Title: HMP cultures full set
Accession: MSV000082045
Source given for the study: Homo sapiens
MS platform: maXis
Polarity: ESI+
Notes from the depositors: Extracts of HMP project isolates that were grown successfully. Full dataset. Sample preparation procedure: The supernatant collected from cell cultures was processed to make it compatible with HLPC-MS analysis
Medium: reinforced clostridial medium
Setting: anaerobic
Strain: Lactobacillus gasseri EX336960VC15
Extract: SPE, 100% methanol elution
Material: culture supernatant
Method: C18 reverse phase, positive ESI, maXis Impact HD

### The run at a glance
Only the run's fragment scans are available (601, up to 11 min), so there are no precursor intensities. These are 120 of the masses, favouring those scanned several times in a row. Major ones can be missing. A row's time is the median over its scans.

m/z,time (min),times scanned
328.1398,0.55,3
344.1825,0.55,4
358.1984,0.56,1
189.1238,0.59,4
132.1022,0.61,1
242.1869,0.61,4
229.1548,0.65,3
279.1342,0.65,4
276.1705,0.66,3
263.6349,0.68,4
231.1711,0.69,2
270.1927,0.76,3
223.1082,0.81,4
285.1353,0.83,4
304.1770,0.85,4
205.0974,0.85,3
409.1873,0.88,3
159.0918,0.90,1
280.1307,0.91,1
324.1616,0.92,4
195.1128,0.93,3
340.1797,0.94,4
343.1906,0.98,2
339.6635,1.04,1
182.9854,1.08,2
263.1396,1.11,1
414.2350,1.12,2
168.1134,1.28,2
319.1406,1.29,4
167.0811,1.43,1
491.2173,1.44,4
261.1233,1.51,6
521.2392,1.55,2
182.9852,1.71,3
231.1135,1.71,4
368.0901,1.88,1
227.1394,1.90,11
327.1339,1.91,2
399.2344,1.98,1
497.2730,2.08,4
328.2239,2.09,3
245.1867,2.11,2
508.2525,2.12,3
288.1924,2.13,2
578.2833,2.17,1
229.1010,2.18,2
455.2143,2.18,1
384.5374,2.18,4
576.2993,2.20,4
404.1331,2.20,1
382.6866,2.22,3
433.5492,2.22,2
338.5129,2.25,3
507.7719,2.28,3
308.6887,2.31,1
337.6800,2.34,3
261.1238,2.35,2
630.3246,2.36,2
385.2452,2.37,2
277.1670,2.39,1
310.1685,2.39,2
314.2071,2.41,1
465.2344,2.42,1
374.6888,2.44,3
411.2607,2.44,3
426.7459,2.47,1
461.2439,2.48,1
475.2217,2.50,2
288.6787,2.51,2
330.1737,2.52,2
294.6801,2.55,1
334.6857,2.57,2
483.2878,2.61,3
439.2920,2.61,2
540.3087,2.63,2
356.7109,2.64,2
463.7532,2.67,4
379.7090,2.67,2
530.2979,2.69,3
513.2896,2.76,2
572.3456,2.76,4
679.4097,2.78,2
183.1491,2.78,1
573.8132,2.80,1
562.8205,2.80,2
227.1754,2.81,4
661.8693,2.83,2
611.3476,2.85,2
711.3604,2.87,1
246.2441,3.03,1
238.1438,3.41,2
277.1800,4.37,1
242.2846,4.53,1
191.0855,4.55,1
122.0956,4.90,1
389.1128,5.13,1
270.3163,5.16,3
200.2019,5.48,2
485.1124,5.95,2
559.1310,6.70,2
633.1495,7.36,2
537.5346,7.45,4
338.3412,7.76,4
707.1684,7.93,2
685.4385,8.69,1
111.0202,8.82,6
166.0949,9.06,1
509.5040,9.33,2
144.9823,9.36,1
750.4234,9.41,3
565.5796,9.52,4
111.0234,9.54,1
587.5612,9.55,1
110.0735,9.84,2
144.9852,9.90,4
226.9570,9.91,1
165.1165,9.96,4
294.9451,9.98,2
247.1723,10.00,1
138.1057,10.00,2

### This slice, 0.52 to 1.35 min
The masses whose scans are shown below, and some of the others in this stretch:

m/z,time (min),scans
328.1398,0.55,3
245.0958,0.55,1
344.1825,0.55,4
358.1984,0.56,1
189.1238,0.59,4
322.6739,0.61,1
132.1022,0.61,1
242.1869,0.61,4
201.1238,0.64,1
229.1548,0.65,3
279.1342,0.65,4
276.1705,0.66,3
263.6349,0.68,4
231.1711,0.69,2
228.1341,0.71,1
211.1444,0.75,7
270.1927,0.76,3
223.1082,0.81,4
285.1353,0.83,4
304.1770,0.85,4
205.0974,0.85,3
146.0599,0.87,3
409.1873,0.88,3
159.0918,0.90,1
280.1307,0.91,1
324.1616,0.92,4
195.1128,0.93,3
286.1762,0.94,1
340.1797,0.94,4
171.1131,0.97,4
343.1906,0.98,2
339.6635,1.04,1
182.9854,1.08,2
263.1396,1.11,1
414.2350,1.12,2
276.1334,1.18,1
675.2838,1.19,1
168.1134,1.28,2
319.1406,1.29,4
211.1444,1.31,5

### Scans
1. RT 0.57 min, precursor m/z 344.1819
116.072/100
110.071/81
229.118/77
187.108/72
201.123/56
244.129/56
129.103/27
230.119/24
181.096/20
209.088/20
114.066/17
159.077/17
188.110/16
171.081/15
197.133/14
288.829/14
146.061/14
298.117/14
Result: Best ion formula, uncertain: C15H26N3O6+.
Structure candidates for C15H25N3O6 [M+H]+, most likely first:
- 0.07 Glu-Val-Pro, CC(C)C(NC(=O)C(N)CCC(=O)O)C(=O)N1CCCC1C(=O)O
- 0.04 CC(C)(C)OC(=O)NC(CCC(N)=O)C(=O)N1CCCC1C(=O)O
- 0.04 Val-Glu-Pro, CC(C)C(N)C(=O)NC(CCC(=O)O)C(=O)N1CCCC1C(=O)O
- 0.85 none of these
Fragment ions:
- 110.071 C5H8N3+
- 114.066 C4H8N3O+
- 129.103 C6H13N2O+
- 159.077 C6H11N2O3+ (loss of C9H15NO3)
- 171.081 C12H11O+
- 181.096 C9H13N2O2+ (loss of C6H13NO4)
- 187.108 C8H15N2O3+ (loss of C7H11NO3)
- 201.123 C9H17N2O3+ (loss of C6H9NO3)
- 229.118 C10H17N2O4+ (loss of C5H9NO2)
- 244.129 C10H18N3O4+ (loss of C5H8O2)
- 298.117 C13H18N2O6+•

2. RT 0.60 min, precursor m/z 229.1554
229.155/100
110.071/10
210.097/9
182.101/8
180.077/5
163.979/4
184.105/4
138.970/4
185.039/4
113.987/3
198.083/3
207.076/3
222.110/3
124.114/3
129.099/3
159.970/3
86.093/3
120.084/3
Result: Composition C11H21N2O3+; not identified further. This scan alone may not settle the call.

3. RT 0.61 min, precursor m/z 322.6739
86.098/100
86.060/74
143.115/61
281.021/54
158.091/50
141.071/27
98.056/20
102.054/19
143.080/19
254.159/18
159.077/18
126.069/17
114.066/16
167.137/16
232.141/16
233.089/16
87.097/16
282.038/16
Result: Small ions: 102.054 C4H8NO2+, 86.060 C4H8NO+. Formula: undetermined. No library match.

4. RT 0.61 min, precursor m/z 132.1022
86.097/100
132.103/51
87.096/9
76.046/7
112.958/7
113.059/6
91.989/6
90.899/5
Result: Losses from the precursor: CH2O2 to 86.097. Small ions: 86.097 C5H12N+. Possible markers: 86.097 (leucine or isoleucine immonium). Ranked ion formulas (unconfirmed): C6H14NO2+ 0.49. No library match.

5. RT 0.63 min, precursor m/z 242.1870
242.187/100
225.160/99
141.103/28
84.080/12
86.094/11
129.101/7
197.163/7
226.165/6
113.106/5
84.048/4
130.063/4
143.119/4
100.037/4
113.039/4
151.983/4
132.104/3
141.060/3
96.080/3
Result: C12H24N3O2+; most likely C12H23N3O2 as [M+H]+. No structure assigned.
Structure candidates for C12H23N3O2 [M+H]+, most likely first:
- 0.40 3-(4-aminobutyl)-6-(2-methylpropyl)piperazine-2,5-dione, CC(C)CC1NC(=O)C(CCCCN)NC1=O
- 0.10 3-(4-aminobutyl)-6-[(2S)-butan-2-yl]piperazine-2,5-dione, CCC(C)C1NC(=O)C(CCCCN)NC1=O (in silico)
- 0.50 none of these
Fragment ions:
- 84.080 C5H10N+ (loss of C7H14N2O2)
- 113.106 C6H13N2+ (loss of C6H11NO2)
- 129.101 C6H13N2O+ (loss of C6H11NO)
- 141.103 C7H13N2O+ (loss of C5H11NO)
- 225.160 C12H21N2O2+ (loss of NH3)
- 242.187 precursor

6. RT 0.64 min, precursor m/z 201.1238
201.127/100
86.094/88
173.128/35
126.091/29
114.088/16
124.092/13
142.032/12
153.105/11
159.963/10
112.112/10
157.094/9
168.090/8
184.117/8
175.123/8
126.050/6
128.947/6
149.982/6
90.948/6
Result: Losses from the precursor: CO to 173.128, C2H5NO2 to 126.091. Small ions: 112.112 C7H14N+. Formula: undetermined. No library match.

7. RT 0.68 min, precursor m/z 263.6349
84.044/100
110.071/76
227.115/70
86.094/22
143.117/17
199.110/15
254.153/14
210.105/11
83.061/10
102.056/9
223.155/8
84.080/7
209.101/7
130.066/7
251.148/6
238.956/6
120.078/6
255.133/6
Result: Formula: undetermined. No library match.

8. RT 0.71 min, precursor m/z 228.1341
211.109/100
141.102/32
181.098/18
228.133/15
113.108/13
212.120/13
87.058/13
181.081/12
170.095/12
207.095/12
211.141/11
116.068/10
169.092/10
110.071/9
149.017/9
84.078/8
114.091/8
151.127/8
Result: Best ion formula, uncertain: C10H18N3O3+.
Structure candidates for C10H17N3O3 [M+H]+, most likely first:
- 0.29 CC(C)CC1NC(=O)C(CC(N)=O)NC1=O
- 0.21 Cordycedipeptide A, CCC(C)C1NC(=O)C(CC(N)=O)NC1=O
- 0.50 none of these
Fragment ions:
- 110.071 C5H8N3+ (loss of C5H10O3)
- 113.108 C6H13N2+ (loss of C4H5NO3)
- 114.091 C6H12NO+ (loss of C4H6N2O2)
- 141.102 C7H13N2O+ (loss of C3H5NO2)
- 181.098 C9H13N2O2+ (loss of CH5NO)
- 211.109 C10H15N2O3+ (loss of NH3)
- 228.133 precursor

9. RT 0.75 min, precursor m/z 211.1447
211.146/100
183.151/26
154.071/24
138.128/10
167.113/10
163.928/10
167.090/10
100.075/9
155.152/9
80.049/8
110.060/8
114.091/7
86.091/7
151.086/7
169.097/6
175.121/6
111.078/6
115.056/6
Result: Losses from the precursor: CO to 183.151, C3H6 to 169.097. Small ions: 138.128 C9H16N+, 80.049 C5H6N+. Formula: undetermined. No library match.

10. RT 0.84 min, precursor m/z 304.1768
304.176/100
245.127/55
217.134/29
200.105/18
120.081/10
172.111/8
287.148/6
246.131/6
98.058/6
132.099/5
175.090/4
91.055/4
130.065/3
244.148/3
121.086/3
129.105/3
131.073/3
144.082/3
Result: [M+H]+ of C15H21N5O2; probably N=C(N)NCCCC1NC(=O)C(Cc2ccccc2)NC1=O or a near isomer. Class: Carboxylic acids and derivatives.
Fragment ions:
- 91.055 C7H7+
- 130.065 C9H8N+ (loss of C6H14N4O2)
- 172.111 C12H14N+ (loss of C3H8N4O2)
- 200.105 C11H12N4+•
- 217.134 C13H17N2O+ (loss of C2H5N3O)
- 245.127 C14H17N2O2+ (loss of CH5N3)
- 287.148 C15H19N4O2+ (loss of NH3)
- 304.176 precursor

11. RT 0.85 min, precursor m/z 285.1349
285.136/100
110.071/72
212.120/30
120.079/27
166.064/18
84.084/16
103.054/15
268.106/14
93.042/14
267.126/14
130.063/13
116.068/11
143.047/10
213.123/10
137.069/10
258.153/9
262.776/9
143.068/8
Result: Best ion formula, uncertain: C15H17N4O2+.

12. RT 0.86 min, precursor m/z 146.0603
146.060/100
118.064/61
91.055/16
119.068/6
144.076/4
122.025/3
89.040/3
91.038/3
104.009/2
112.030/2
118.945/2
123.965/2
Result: Composition C9H8NO+; not identified further. This scan alone may not settle the call.
Fragment ions:
- 91.055 C7H7+ (loss of C2HNO)
- 118.064 C8H8N+ (loss of CO)
- 146.060 precursor

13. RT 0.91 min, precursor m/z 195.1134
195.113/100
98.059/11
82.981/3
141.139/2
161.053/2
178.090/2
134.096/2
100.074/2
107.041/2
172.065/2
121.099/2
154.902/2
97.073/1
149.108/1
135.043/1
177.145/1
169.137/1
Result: Best ion formula, uncertain: C10H15N2O2+.

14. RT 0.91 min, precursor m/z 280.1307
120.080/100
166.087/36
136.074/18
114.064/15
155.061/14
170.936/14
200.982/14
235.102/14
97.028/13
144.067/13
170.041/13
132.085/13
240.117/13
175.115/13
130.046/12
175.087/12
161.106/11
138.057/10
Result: C13H18N3O4+; most likely C13H17N3O4 as [M+H]+. No structure assigned. This scan alone may not settle the call.
Structure candidates for C13H17N3O4 [M+H]+, most likely first:
- 0.10 Gly-Gly-Phe, NCC(=O)NCC(=O)NC(Cc1ccccc1)C(=O)O
- 0.05 asparaginyl-phenylalanine, NC(=O)CC(N)C(=O)NC(Cc1ccccc1)C(=O)O
- 0.85 none of these
Fragment ions:
- 97.028 C5H5O2+ (loss of C8H13N3O2)
- 144.067 C9H8N2+•
- 155.061 C10H7N2+
- 161.106 C10H13N2+ (loss of C3H5NO4)
- 166.087 C9H12NO2+ (loss of C4H6N2O2)
- 175.087 C10H11N2O+ (loss of C3H7NO3)

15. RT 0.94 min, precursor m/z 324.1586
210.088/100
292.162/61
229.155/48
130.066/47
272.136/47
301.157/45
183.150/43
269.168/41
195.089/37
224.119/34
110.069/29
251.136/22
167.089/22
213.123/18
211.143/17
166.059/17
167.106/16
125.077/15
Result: Best ion formula, uncertain: C20H22NO3+. This scan alone may not settle the call. Much of the strong signal is not assigned to this ion.

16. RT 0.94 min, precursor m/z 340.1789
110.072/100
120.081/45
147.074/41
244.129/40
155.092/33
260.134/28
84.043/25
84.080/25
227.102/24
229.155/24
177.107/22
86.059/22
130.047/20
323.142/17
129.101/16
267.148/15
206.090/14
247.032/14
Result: [M+H]+ of C18H21N5O2; probably Alogliptin, Cn1c(=O)cc(N2CCCC(N)C2)n(Cc2ccccc2C#N)c1=O or a near isomer. This scan alone may not settle the call.
Structure candidates for C18H21N5O2 [M+H]+, most likely first:
- 0.42 Alogliptin, Cn1c(=O)cc(N2CCCC(N)C2)n(Cc2ccccc2C#N)c1=O
- 0.58 none of these
Fragment ions:
- 84.043 C4H6NO+
- 84.080 C5H10N+
- 155.092 C6H11N4O+ (loss of C12H11NO)
- 229.155 C14H19N3+•
- 267.148 C17H19N2O+ (loss of CH3N3O)

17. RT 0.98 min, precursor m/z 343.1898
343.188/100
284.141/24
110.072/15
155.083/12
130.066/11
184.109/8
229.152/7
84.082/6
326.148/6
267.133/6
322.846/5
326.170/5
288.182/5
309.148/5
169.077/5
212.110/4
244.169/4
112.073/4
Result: C17H23N6O2+; most likely C17H22N6O2 as [M+H]+. No structure assigned. This scan alone may not settle the call.
Structure candidates for C17H22N6O2 [M+H]+, most likely first:
- 0.44 NC(N)=NCCCC1NC(=O)C(Cc2c[nH]c3ccccc23)NC1=O
- 0.56 none of these
Fragment ions:
- 130.066 C9H8N+
- 169.077 C11H9N2+ (loss of C6H14N4O2)
- 267.133 C14H15N6+ (loss of C3H8O2)
- 284.141 C16H18N3O2+ (loss of CH5N3)
- 288.182 C15H22N5O+ (loss of C2HNO)
- 309.148 C16H17N6O+
- 343.188 precursor

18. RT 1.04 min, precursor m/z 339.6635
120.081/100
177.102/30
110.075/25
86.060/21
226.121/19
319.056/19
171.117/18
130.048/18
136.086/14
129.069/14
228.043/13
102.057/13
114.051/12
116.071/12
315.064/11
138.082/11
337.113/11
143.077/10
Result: Small ions: 129.069 C10H9+, 116.071 C5H10NO2+, 86.060 C4H8NO+. Formula: undetermined. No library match.

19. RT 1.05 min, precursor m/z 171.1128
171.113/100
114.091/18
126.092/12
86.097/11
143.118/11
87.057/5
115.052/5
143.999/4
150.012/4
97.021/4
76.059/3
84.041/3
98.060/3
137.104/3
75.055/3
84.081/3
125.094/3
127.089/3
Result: C8H15N2O2+; most likely C8H14N2O2 as [M+H]+. No structure assigned. Class: Carboxylic acids and derivatives.
Structure candidates for C8H14N2O2 [M+H]+, most likely first:
- 0.10 2-methyl-5-propan-2-yl-2,5-dihydropyrazine-3,6-diol, CC1N=C(O)C(C(C)C)N=C1O
- 0.04 Levetiracetam, CCC(C(N)=O)N1CCCC1=O
- 0.86 none of these
Fragment ions:
- 75.055 C2H7N2O+ (loss of C6H8O)
- 84.081 C5H10N+ (loss of C3H5NO2)
- 86.097 C5H12N+ (loss of C3H3NO2)
- 98.060 C5H8NO+ (loss of C3H7NO)
- 114.091 C6H12NO+ (loss of C2H3NO)
- 126.092 C7H12NO+ (loss of CH3NO)
- 143.118 C7H15N2O+ (loss of CO)
- 171.113 precursor

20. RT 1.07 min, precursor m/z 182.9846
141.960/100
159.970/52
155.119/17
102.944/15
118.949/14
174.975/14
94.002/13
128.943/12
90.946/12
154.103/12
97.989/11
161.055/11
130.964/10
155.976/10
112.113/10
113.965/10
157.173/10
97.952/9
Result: Likely inorganic or metal-containing ion. This scan alone may not settle the call.

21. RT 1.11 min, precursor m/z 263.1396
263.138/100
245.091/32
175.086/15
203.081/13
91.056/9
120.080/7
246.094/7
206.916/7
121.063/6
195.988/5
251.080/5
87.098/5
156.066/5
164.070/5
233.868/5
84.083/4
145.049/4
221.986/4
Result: Best ion formula, uncertain: C14H19N2O3+. This scan alone may not settle the call.

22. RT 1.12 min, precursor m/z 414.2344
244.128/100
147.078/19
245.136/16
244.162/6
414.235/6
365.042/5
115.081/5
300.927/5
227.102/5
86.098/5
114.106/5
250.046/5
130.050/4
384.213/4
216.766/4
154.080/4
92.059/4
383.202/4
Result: Best ion formula, uncertain: C18H32N5O6+.
Fragment ions:
- 130.050 C5H8NO3+
- 227.102 C10H15N2O4+ (loss of C8H17N3O2)
- 244.128 C10H18N3O4+ (loss of C8H14N2O2)
- 414.235 precursor

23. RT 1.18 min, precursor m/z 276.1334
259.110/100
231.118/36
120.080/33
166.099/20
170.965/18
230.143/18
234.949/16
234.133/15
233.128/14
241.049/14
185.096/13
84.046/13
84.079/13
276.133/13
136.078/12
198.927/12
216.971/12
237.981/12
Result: Composition C14H18N3O3+; not identified further. This scan alone may not settle the call.

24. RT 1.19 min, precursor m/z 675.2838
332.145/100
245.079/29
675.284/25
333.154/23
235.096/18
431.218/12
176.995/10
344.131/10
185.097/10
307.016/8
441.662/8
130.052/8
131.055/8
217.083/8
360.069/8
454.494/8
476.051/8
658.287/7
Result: C27H43N6O14+; most likely C27H42N6O14 as [M+H]+. No structure assigned. Class: Polypeptides. This scan alone may not settle the call.
Structure candidates for C27H42N6O14 [M+H]+, most likely first:
- 0.09 CC(C)C(NC(=O)C(CC(=O)O)NC(=O)C(N)CCC(=O)O)C(=O)N1CCCC1C(=O)NC(CO)C(=O)NC(CCC(=O)O)C(=O)O (in silico)
- 0.03 CC(C)C(NC(=O)C(CCC(=O)O)NC(=O)C(N)CC(=O)O)C(=O)N1CCCC1C(=O)NC(CO)C(=O)NC(CCC(=O)O)C(=O)O (in silico)
- 0.88 none of these
Fragment ions:
- 185.097 C13H13O+
- 235.096 C13H15O4+
- 245.079 C10H9N6O2+
- 307.016 C7H7N4O10+
- 344.131 C10H22N3O10+
- 476.051 C14H14N5O14+ (loss of C13H29N)
- 675.284 precursor

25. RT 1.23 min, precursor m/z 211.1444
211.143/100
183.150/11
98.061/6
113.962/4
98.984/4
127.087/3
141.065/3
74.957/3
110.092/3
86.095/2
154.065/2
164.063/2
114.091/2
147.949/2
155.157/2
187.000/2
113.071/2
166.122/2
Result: C11H19N2O2+; most likely C11H18N2O2 as [M+H]+. No structure assigned.

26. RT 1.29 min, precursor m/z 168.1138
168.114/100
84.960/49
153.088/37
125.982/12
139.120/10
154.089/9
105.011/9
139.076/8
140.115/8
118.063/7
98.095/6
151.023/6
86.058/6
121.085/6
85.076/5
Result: Composition C8H14N3O+; not identified further. This scan alone may not settle the call.

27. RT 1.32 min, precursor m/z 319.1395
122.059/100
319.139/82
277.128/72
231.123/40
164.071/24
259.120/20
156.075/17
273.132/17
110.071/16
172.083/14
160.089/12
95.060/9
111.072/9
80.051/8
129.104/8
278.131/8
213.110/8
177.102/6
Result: C15H19N4O4+; most likely C15H18N4O4 as [M+H]+. No structure assigned. Class: Carboxylic acids and derivatives.
Structure candidates for C15H18N4O4 [M+H]+, most likely first:
- 0.17 CC(=O)c1cccn1CCC(=O)NC(Cc1cnc[nH]1)C(=O)O (in silico)
- 0.83 none of these
Fragment ions:
- 80.051 C5H6N+
- 95.060 C5H7N2+
- 110.071 C5H8N3+
- 122.059 C7H8NO+ (loss of C8H11N3O3)
- 160.089 C11H12O+•
- 164.071 C9H10NO2+ (loss of C6H9N3O2)
- 177.102 C10H13N2O+ (loss of C5H6N2O3)
- 231.123 C12H15N4O+ (loss of C3H4O3)
- 277.128 C13H17N4O3+ (loss of C2H2O)
- 319.139 precursor

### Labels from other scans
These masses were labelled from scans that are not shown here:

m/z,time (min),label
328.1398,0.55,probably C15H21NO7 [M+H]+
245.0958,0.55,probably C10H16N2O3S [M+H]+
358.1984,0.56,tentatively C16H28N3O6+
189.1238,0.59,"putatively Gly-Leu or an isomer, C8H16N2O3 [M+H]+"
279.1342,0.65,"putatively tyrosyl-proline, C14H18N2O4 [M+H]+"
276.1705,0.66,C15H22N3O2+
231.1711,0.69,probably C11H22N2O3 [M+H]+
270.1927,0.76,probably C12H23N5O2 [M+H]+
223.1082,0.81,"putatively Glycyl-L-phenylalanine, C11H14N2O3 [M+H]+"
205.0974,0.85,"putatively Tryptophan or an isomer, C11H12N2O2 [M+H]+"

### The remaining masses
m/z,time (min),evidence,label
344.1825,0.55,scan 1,tentatively C15H26N3O6+
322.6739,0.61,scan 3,no label
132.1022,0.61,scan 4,no label
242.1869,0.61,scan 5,probably C12H23N3O2 [M+H]+
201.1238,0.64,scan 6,no label
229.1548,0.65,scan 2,probably C11H21N2O3+
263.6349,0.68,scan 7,no label
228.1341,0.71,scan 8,tentatively C10H18N3O3+
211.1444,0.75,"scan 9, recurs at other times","no label (perhaps background, or a peak's tail)"
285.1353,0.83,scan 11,tentatively C15H17N4O2+
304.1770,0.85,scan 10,"likely N=C(N)NCCCC1NC(=O)C(Cc2ccccc2)NC1=O or an isomer, C15H21N5O2 [M+H]+"
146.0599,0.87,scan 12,probably C9H8NO+
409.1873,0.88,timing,probably [2M+H]+ of the molecule that gives 205.0974 (putatively Tryptophan or an isomer)
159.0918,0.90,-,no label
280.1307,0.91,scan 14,probably C13H17N3O4 [M+H]+
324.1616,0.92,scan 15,tentatively C20H22NO3+ (the spectrum may be mixed)
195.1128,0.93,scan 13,tentatively C10H15N2O2+
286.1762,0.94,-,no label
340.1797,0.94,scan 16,"likely Alogliptin or an isomer, C18H21N5O2 [M+H]+"
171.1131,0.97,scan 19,probably C8H14N2O2 [M+H]+
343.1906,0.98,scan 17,probably C17H22N6O2 [M+H]+
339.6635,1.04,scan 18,no label
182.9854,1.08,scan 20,probably an inorganic or metal-containing ion
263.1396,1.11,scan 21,tentatively C14H19N2O3+
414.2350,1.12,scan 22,tentatively C18H32N5O6+
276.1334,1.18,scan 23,probably C14H18N3O3+
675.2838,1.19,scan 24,probably C27H42N6O14 [M+H]+
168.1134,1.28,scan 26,probably C8H14N3O+
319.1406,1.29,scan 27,probably C15H18N4O4 [M+H]+
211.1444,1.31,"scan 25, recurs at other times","probably C11H18N2O2 [M+H]+ (perhaps background, or a peak's tail)"

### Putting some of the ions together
- At 0.85 min, 2 masses probably come from one molecule, putatively Tryptophan or an isomer (C11H12N2O2): 205.0974 [M+H]+ and 409.1873 [2M+H]+.